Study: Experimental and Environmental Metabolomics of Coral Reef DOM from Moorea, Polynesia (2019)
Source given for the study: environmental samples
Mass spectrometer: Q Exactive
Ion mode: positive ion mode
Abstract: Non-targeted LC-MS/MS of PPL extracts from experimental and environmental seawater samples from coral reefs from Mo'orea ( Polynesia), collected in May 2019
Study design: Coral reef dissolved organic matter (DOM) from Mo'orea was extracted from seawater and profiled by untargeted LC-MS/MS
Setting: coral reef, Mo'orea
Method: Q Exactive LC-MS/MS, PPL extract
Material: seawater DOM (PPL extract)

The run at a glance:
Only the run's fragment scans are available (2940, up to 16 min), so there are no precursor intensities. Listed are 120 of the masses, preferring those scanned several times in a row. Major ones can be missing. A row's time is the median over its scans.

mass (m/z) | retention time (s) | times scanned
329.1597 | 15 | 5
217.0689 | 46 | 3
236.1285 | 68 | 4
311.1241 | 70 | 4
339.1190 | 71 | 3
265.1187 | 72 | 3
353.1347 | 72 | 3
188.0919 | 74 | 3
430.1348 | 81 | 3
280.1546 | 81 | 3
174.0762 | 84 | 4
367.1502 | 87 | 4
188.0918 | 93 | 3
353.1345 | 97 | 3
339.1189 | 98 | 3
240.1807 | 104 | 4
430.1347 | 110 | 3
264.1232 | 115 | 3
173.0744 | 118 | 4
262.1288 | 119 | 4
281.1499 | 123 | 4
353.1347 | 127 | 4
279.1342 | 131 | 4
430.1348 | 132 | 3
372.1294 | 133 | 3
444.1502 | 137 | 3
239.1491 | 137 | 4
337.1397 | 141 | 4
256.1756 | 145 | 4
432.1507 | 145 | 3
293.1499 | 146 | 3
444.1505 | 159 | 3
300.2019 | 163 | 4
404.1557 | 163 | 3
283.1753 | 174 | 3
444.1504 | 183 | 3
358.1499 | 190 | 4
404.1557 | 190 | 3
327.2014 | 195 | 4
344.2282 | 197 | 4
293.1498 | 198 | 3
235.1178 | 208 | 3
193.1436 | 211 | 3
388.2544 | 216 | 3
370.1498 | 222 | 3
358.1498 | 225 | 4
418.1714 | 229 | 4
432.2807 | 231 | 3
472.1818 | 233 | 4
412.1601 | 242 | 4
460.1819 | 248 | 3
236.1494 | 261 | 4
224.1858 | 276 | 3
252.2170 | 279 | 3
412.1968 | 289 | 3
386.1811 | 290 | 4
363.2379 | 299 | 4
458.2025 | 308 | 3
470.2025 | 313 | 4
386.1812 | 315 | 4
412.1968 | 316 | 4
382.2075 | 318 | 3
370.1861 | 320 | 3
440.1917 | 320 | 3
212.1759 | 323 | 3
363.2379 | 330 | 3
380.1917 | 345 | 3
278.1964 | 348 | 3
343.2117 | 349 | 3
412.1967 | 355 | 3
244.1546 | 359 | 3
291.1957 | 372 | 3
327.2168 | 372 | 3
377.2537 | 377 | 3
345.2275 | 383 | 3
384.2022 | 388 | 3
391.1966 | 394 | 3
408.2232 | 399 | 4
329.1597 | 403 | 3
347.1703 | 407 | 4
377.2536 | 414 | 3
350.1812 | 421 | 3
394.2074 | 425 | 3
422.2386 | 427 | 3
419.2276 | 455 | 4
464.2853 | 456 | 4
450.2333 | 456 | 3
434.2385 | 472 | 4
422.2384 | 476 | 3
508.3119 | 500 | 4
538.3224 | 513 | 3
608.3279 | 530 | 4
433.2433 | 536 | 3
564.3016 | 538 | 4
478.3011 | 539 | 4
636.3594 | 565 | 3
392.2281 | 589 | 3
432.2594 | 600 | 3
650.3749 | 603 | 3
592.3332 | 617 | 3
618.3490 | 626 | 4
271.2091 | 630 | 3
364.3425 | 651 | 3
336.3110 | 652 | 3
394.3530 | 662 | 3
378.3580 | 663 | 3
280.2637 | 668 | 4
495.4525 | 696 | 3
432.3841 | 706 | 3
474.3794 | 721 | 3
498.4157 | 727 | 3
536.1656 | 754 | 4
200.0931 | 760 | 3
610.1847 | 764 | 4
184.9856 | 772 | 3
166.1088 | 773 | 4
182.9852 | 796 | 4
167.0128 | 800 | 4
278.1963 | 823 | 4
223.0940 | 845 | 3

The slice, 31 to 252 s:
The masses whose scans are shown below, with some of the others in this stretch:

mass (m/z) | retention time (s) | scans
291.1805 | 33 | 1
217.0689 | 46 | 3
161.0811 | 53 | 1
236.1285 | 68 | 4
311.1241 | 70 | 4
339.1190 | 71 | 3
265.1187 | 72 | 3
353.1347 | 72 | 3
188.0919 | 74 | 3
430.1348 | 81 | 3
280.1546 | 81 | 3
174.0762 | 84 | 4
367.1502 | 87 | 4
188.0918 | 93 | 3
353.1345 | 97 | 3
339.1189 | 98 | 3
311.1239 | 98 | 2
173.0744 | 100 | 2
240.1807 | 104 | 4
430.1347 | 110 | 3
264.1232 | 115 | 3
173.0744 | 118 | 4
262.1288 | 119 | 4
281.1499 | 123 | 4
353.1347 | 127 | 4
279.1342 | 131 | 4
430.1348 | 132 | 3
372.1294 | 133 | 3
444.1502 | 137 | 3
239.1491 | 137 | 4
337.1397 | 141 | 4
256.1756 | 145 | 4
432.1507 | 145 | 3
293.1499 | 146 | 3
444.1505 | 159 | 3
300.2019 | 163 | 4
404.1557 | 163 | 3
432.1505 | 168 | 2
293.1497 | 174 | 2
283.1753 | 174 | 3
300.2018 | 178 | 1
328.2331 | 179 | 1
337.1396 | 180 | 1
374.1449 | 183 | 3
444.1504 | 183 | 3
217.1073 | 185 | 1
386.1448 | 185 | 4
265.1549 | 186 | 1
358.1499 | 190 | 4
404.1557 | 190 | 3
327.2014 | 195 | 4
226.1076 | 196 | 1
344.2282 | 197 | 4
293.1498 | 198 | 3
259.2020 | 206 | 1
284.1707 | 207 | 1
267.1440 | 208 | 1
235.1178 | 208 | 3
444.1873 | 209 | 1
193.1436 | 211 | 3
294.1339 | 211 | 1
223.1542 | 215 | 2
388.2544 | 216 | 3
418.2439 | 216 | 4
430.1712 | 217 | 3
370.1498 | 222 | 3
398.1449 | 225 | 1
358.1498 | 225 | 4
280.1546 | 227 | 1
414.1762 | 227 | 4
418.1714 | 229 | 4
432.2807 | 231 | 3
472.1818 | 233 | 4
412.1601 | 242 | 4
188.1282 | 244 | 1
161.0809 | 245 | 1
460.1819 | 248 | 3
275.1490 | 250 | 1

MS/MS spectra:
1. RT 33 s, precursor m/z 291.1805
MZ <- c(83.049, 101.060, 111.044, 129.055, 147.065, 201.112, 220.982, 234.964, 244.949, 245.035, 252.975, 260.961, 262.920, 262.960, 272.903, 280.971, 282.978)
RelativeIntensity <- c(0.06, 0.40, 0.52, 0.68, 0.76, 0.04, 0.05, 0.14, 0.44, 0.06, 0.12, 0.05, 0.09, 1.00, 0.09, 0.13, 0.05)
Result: Ion C14H27O6+, likely [M+H]+ of C14H26O6; structure open. Likely class: Fatty Acyls.

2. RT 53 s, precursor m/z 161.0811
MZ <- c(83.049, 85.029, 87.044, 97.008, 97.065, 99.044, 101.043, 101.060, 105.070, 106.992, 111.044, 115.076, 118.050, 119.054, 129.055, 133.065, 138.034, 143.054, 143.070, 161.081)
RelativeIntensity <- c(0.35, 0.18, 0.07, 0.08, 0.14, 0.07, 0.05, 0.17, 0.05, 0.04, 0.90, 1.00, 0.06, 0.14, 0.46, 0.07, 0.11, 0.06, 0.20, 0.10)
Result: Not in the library, but it fragments like mesifurane (COC1=C(C)OC(C)C1=O) offset by +18.0106 = +H2O. (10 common, 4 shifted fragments) That gives C7H13O4+. The scaffold is a hypothesis.

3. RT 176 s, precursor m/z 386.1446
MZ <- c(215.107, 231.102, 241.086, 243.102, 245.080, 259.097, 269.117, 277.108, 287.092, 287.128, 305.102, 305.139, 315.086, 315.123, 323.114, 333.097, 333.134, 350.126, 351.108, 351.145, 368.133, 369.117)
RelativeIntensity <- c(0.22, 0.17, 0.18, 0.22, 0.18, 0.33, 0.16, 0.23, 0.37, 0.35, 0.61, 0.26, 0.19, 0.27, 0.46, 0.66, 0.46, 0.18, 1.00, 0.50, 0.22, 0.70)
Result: Composition C17H24NO9+; not identified further.

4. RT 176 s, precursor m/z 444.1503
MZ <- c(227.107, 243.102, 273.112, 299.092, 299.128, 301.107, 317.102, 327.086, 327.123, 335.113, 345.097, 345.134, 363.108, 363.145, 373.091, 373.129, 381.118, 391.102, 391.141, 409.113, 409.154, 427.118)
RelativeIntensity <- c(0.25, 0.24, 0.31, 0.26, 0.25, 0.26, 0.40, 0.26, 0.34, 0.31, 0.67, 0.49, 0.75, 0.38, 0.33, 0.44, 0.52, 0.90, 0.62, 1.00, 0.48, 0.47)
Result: Ion C19H26NO11+, likely [M+NH4]+ of C19H22O11; structure open.

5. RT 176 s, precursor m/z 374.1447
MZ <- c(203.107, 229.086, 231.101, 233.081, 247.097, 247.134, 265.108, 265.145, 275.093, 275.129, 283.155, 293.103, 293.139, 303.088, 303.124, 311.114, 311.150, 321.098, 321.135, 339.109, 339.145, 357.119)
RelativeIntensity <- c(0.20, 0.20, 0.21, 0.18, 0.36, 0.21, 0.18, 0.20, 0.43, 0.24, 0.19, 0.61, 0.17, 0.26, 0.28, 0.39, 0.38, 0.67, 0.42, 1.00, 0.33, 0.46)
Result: Ion C16H24NO9+, likely [M+NH4]+ of C16H20O9; structure open.

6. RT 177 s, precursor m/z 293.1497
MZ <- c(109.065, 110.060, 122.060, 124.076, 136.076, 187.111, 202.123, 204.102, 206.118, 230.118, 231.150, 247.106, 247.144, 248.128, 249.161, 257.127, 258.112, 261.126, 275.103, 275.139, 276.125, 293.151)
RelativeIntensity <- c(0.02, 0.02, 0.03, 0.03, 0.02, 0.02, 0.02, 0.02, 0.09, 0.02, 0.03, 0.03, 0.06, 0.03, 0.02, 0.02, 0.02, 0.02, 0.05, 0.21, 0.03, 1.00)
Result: Composition C15H21N2O4+; not identified further.

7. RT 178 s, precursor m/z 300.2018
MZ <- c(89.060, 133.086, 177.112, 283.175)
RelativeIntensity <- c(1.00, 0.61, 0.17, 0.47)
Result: [M+NH4]+ of C12H26O7: Hexaethylene glycol, OCCOCCOCCOCCOCCOCCO. Likely class: Organooxygen compounds.
Candidates for C12H26O7 [M+NH4]+, with the chance of each: Hexaethylene glycol, OCCOCCOCCOCCOCCOCCO: 95%; something else: 5%

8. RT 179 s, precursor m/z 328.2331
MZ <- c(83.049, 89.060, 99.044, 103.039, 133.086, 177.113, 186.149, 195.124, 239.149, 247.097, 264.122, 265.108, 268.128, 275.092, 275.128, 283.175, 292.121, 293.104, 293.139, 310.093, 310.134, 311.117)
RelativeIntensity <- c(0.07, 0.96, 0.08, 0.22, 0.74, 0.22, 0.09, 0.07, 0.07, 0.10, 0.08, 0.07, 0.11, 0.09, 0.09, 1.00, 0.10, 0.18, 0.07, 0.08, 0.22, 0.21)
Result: Ion C14H34NO7+, likely [M+NH4]+ of C14H30O7; structure open.

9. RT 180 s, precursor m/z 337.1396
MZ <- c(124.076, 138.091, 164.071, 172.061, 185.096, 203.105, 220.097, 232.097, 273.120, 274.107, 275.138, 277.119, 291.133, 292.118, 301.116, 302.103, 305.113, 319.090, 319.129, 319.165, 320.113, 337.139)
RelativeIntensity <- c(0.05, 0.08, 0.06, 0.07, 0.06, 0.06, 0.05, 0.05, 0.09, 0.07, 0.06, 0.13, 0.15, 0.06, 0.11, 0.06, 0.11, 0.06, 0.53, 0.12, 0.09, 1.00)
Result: Ion formula probably C16H21N2O6+.

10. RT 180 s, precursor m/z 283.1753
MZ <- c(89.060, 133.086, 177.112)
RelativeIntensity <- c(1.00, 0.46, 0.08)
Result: Appears at about the same time as scan 7, and the two masses fit one molecule, C12H26O7, as [M+NH4]+ there and [M+H]+ here. Level 2: Hexaethylene glycol | C12H26O7 | [M+H]+ | C(COCCO)OCCOCCOCCOCCO. (Organic oxygen compounds / Organooxygen compounds)

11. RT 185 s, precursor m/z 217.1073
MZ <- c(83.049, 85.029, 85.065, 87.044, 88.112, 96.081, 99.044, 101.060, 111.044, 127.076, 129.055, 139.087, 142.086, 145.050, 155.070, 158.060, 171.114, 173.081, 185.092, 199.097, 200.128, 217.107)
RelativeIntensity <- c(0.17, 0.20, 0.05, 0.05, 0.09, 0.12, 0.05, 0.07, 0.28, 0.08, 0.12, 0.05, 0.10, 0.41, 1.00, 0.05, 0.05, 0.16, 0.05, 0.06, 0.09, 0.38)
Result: Composition C10H17O5+; not identified further. May be an in-source fragment.

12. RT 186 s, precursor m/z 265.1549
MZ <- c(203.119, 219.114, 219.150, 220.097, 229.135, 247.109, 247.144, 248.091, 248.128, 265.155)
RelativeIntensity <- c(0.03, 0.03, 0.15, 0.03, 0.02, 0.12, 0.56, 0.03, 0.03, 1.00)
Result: Composition C14H21N2O3+; not identified further.

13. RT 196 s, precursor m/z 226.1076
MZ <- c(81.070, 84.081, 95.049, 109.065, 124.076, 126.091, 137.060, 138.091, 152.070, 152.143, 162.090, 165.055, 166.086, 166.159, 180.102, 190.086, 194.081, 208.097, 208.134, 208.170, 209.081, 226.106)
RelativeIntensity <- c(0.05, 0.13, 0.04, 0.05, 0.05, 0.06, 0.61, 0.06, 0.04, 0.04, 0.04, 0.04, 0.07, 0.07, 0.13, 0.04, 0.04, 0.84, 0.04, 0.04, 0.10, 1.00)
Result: Ion C11H16NO4+, likely [M+H]+ of C11H15NO4; structure open.

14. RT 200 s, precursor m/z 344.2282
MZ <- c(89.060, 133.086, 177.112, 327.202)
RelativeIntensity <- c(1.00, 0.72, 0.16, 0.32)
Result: [M+NH4]+ of C14H30O8: heptaethylene glycol, OCCOCCOCCOCCOCCOCCOCCO. Likely class: Organooxygen compounds.
Candidates for C14H30O8 [M+NH4]+, with the chance of each: heptaethylene glycol, OCCOCCOCCOCCOCCOCCOCCO: 96%; something else: 4%

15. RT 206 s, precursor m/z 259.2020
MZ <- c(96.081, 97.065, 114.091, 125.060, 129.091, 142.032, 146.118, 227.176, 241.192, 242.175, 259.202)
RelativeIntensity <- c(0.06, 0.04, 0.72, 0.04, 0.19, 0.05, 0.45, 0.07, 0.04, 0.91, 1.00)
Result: Ion C13H27N2O3+, likely [M+H]+ of C13H26N2O3; structure open.
Candidates for C13H26N2O3 [M+H]+, with the chance of each: methyl 6-(6-aminohexanoylamino)hexanoate, COC(=O)CCCCCNC(=O)CCCCCN (in silico): 12%; something else: 88%

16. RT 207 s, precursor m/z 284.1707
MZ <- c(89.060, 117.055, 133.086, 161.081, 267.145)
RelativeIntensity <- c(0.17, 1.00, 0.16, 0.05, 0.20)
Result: [M+NH4]+ of C11H22O7; best candidate, uncertain: COC(=O)COCCOCCOCCOCCO. Likely class: Carboxylic acids and derivatives.
Candidates for C11H22O7 [M+NH4]+, with the chance of each: COC(=O)COCCOCCOCCOCCO: 69%; something else: 31%

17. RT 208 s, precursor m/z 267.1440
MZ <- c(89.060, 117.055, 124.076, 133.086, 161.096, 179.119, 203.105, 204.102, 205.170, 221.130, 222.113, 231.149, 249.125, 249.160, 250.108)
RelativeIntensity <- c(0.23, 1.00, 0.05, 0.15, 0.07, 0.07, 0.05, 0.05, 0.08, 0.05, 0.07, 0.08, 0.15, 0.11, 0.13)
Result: Comes out with scan 16, and the two masses fit one molecule, C11H22O7, as [M+NH4]+ there and [M+H]+ here. So this ion is probably C11H23O7+.

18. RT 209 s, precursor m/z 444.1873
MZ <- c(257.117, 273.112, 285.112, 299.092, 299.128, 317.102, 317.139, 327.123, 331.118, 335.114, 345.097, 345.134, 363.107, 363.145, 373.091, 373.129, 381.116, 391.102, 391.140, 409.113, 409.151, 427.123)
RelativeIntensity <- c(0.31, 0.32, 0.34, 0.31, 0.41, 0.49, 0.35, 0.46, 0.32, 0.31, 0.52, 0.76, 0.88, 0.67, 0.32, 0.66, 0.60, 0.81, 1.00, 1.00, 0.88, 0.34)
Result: Composition C20H30NO10+; not identified further.

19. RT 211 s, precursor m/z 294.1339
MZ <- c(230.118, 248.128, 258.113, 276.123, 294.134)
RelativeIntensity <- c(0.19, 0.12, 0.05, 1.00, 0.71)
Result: Ion C15H20NO5+, likely [M+H]+ of C15H19NO5; structure open.

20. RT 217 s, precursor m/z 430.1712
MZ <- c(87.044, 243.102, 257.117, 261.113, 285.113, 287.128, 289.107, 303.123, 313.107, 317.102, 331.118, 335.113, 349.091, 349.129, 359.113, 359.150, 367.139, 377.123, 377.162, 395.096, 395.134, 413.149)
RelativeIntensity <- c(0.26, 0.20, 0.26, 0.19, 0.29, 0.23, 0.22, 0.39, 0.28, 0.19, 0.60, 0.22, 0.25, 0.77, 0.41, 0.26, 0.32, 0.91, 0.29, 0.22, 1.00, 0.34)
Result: Ion C19H28NO10+, likely [M+NH4]+ of C19H24O10; structure open.

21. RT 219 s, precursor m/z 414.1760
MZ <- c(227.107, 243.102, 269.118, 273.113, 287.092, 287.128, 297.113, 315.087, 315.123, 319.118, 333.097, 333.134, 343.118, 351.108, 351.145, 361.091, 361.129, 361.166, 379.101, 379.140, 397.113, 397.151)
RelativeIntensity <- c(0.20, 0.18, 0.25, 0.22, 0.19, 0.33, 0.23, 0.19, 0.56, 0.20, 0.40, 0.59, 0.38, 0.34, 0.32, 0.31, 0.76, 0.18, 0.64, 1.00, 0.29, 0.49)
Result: Ion C19H28NO9+, likely [M+NH4]+ of C19H24O9; structure open.

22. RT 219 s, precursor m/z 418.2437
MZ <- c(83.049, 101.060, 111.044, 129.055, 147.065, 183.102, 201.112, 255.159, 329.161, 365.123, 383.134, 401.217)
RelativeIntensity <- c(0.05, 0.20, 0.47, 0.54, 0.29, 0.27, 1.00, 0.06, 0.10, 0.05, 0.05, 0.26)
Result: Composition C20H36NO8+; not identified further.

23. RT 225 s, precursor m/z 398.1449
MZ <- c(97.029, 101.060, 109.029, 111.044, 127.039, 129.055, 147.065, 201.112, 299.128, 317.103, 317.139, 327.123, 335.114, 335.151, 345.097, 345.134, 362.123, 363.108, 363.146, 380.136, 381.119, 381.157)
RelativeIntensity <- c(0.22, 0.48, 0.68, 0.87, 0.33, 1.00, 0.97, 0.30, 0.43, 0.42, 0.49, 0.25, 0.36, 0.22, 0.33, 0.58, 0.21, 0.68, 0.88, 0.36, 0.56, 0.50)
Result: Ion C18H24NO9+, likely [M+NH4]+ of C18H20O9; structure open.

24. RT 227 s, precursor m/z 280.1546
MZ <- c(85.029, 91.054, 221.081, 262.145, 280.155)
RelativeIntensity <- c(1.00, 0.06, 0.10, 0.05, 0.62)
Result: Composition C15H22NO4+; not identified further. Likely class: Fatty Acyls.

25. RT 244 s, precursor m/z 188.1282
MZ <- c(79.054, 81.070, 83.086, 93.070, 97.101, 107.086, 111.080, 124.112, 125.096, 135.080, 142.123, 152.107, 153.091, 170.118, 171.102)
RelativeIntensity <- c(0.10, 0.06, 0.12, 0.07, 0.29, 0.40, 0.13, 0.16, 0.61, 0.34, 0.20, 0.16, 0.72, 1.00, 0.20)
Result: [M+H]+ of C9H17NO3; best candidate, uncertain: 9-amino-9-oxononanoic acid, NC(=O)CCCCCCCC(=O)O. Likely class: Fatty Acyls.
Candidates for C9H17NO3 [M+H]+, with the chance of each: 9-amino-9-oxononanoic acid, NC(=O)CCCCCCCC(=O)O: 53%; 8-amino-7-oxononanoic acid, CC(N)C(=O)CCCCCC(=O)O: 7%; 8-amino-2-methyl-8-oxooctanoic acid, CC(CCCCCC(N)=O)C(=O)O: 5%; something else: 35%

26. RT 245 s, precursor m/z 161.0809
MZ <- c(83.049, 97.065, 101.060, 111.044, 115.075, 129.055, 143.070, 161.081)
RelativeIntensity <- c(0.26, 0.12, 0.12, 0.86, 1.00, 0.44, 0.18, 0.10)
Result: Tentatively Methyl hexanedioate, COC(=O)CCCCC(=O)O or a related isomer (C7H12O4, [M+H]+).
Candidates for C7H12O4 [M+H]+, with the chance of each: Methyl hexanedioate, COC(=O)CCCCC(=O)O: 28%; pimelic acid, O=C(O)CCCCCC(=O)O: 7%; something else: 65%

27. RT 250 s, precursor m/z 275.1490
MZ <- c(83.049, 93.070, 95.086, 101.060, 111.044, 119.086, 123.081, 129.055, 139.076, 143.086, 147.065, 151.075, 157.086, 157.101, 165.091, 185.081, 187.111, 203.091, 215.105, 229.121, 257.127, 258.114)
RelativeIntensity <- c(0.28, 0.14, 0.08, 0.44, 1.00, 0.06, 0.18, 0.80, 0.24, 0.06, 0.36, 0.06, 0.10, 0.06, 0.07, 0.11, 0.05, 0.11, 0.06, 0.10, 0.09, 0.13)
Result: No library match. Ranked ion formulas (unconfirmed): C13H23O6+, score 0.83. If right, neutral C13H22O6, [M+H]+. Small ions: 139.076 C8H11O2+, 123.081 C8H11O+, 111.044 C6H7O2+, 101.060 C5H9O2+, 83.049 C5H7O+.

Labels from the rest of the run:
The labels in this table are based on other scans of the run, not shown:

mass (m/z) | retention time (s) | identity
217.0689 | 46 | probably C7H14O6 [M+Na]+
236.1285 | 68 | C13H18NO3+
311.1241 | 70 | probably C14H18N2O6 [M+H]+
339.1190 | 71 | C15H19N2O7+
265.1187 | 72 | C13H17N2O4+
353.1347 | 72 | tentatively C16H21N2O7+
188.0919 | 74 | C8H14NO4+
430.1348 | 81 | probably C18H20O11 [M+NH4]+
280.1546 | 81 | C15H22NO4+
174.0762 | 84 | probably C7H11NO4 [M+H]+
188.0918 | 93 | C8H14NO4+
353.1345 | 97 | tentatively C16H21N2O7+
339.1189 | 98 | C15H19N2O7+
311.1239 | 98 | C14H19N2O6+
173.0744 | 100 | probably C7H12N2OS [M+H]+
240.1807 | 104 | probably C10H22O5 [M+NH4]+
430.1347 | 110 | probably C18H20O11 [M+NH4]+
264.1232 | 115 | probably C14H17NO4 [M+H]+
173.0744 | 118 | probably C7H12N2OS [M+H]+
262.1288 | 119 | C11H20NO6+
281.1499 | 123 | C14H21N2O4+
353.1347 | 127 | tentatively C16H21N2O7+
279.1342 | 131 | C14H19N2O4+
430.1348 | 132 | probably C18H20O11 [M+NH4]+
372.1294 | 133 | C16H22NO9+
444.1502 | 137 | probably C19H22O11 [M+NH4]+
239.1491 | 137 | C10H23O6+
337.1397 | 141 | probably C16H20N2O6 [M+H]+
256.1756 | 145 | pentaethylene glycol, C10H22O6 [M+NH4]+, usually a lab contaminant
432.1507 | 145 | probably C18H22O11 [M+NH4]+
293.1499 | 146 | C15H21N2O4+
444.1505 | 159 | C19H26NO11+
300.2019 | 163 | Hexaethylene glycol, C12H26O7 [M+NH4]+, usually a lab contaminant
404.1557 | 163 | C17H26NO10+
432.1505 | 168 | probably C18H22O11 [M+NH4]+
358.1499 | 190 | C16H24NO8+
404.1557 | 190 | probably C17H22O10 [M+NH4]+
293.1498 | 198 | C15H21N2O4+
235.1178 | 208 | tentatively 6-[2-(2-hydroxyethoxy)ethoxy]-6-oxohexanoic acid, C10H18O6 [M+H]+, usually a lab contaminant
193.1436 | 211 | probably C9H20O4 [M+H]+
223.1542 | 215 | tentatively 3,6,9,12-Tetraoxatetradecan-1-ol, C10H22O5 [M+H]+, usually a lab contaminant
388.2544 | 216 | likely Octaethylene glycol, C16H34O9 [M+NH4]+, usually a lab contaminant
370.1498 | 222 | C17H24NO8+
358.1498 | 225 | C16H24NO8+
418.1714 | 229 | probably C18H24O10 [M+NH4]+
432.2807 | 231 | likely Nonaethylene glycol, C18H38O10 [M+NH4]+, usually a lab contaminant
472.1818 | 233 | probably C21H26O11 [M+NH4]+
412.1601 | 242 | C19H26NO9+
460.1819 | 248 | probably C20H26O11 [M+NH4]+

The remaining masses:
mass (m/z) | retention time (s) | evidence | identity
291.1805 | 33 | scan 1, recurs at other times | probably C14H26O6 [M+H]+ (perhaps background, or a peak's tail)
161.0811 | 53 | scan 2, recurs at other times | C7H13O4+ (perhaps background, or a peak's tail)
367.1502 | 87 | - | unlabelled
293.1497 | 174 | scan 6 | C15H21N2O4+
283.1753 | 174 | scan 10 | putatively Hexaethylene glycol, C12H26O7 [M+H]+, usually a lab contaminant
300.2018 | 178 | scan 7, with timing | probably [M+NH4]+ of the molecule that gives 283.1753 (putatively Hexaethylene glycol), usually a lab contaminant
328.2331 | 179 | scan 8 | probably C14H30O7 [M+NH4]+
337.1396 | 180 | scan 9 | tentatively C16H21N2O6+
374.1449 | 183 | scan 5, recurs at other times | probably C16H20O9 [M+NH4]+ (perhaps background, or a peak's tail)
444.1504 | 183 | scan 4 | probably C19H22O11 [M+NH4]+
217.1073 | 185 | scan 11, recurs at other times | C10H17O5+ (perhaps background, or a peak's tail)
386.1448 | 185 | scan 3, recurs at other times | C17H24NO9+ (perhaps background, or a peak's tail)
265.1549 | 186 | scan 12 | C14H21N2O3+
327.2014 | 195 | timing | probably [M+H]+ of the molecule that gives 344.2282 (heptaethylene glycol), usually a lab contaminant
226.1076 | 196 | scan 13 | probably C11H15NO4 [M+H]+
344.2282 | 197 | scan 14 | heptaethylene glycol, C14H30O8 [M+NH4]+, usually a lab contaminant
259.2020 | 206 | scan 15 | probably C13H26N2O3 [M+H]+
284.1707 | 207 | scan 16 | tentatively COC(=O)COCCOCCOCCOCCO, C11H22O7 [M+NH4]+, usually a lab contaminant
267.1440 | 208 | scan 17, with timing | probably [M+H]+ of the molecule that gives 284.1707 (tentatively COC(=O)COCCOCCOCCOCCO), usually a lab contaminant
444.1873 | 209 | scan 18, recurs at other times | C20H30NO10+ (perhaps background, or a peak's tail)
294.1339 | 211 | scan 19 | probably C15H19NO5 [M+H]+
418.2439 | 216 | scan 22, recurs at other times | C20H36NO8+ (perhaps background, or a peak's tail)
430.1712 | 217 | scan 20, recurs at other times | probably C19H24O10 [M+NH4]+ (perhaps background, or a peak's tail)
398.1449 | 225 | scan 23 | probably C18H20O9 [M+NH4]+
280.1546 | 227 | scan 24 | C15H22NO4+
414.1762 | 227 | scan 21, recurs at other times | probably C19H24O9 [M+NH4]+ (perhaps background, or a peak's tail)
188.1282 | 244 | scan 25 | tentatively 9-amino-9-oxononanoic acid, C9H17NO3 [M+H]+
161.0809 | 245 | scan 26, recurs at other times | tentatively Methyl hexanedioate or an isomer, C7H12O4 [M+H]+ (perhaps background, or a peak's tail)
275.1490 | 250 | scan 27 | unlabelled

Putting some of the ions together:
- At 174 s, 2 masses probably come from one molecule, putatively Hexaethylene glycol (C12H26O7), usually a lab contaminant: 283.1753 [M+H]+ and 300.2018 [M+NH4]+.
- At 197 s, 2 masses probably come from one molecule, heptaethylene glycol (C14H30O8), usually a lab contaminant: 344.2282 [M+NH4]+ and 327.2014 [M+H]+.
- At 207 s, 2 masses probably come from one molecule, tentatively COC(=O)COCCOCCOCCOCCO (C11H22O7), usually a lab contaminant: 284.1707 [M+NH4]+ and 267.1440 [M+H]+.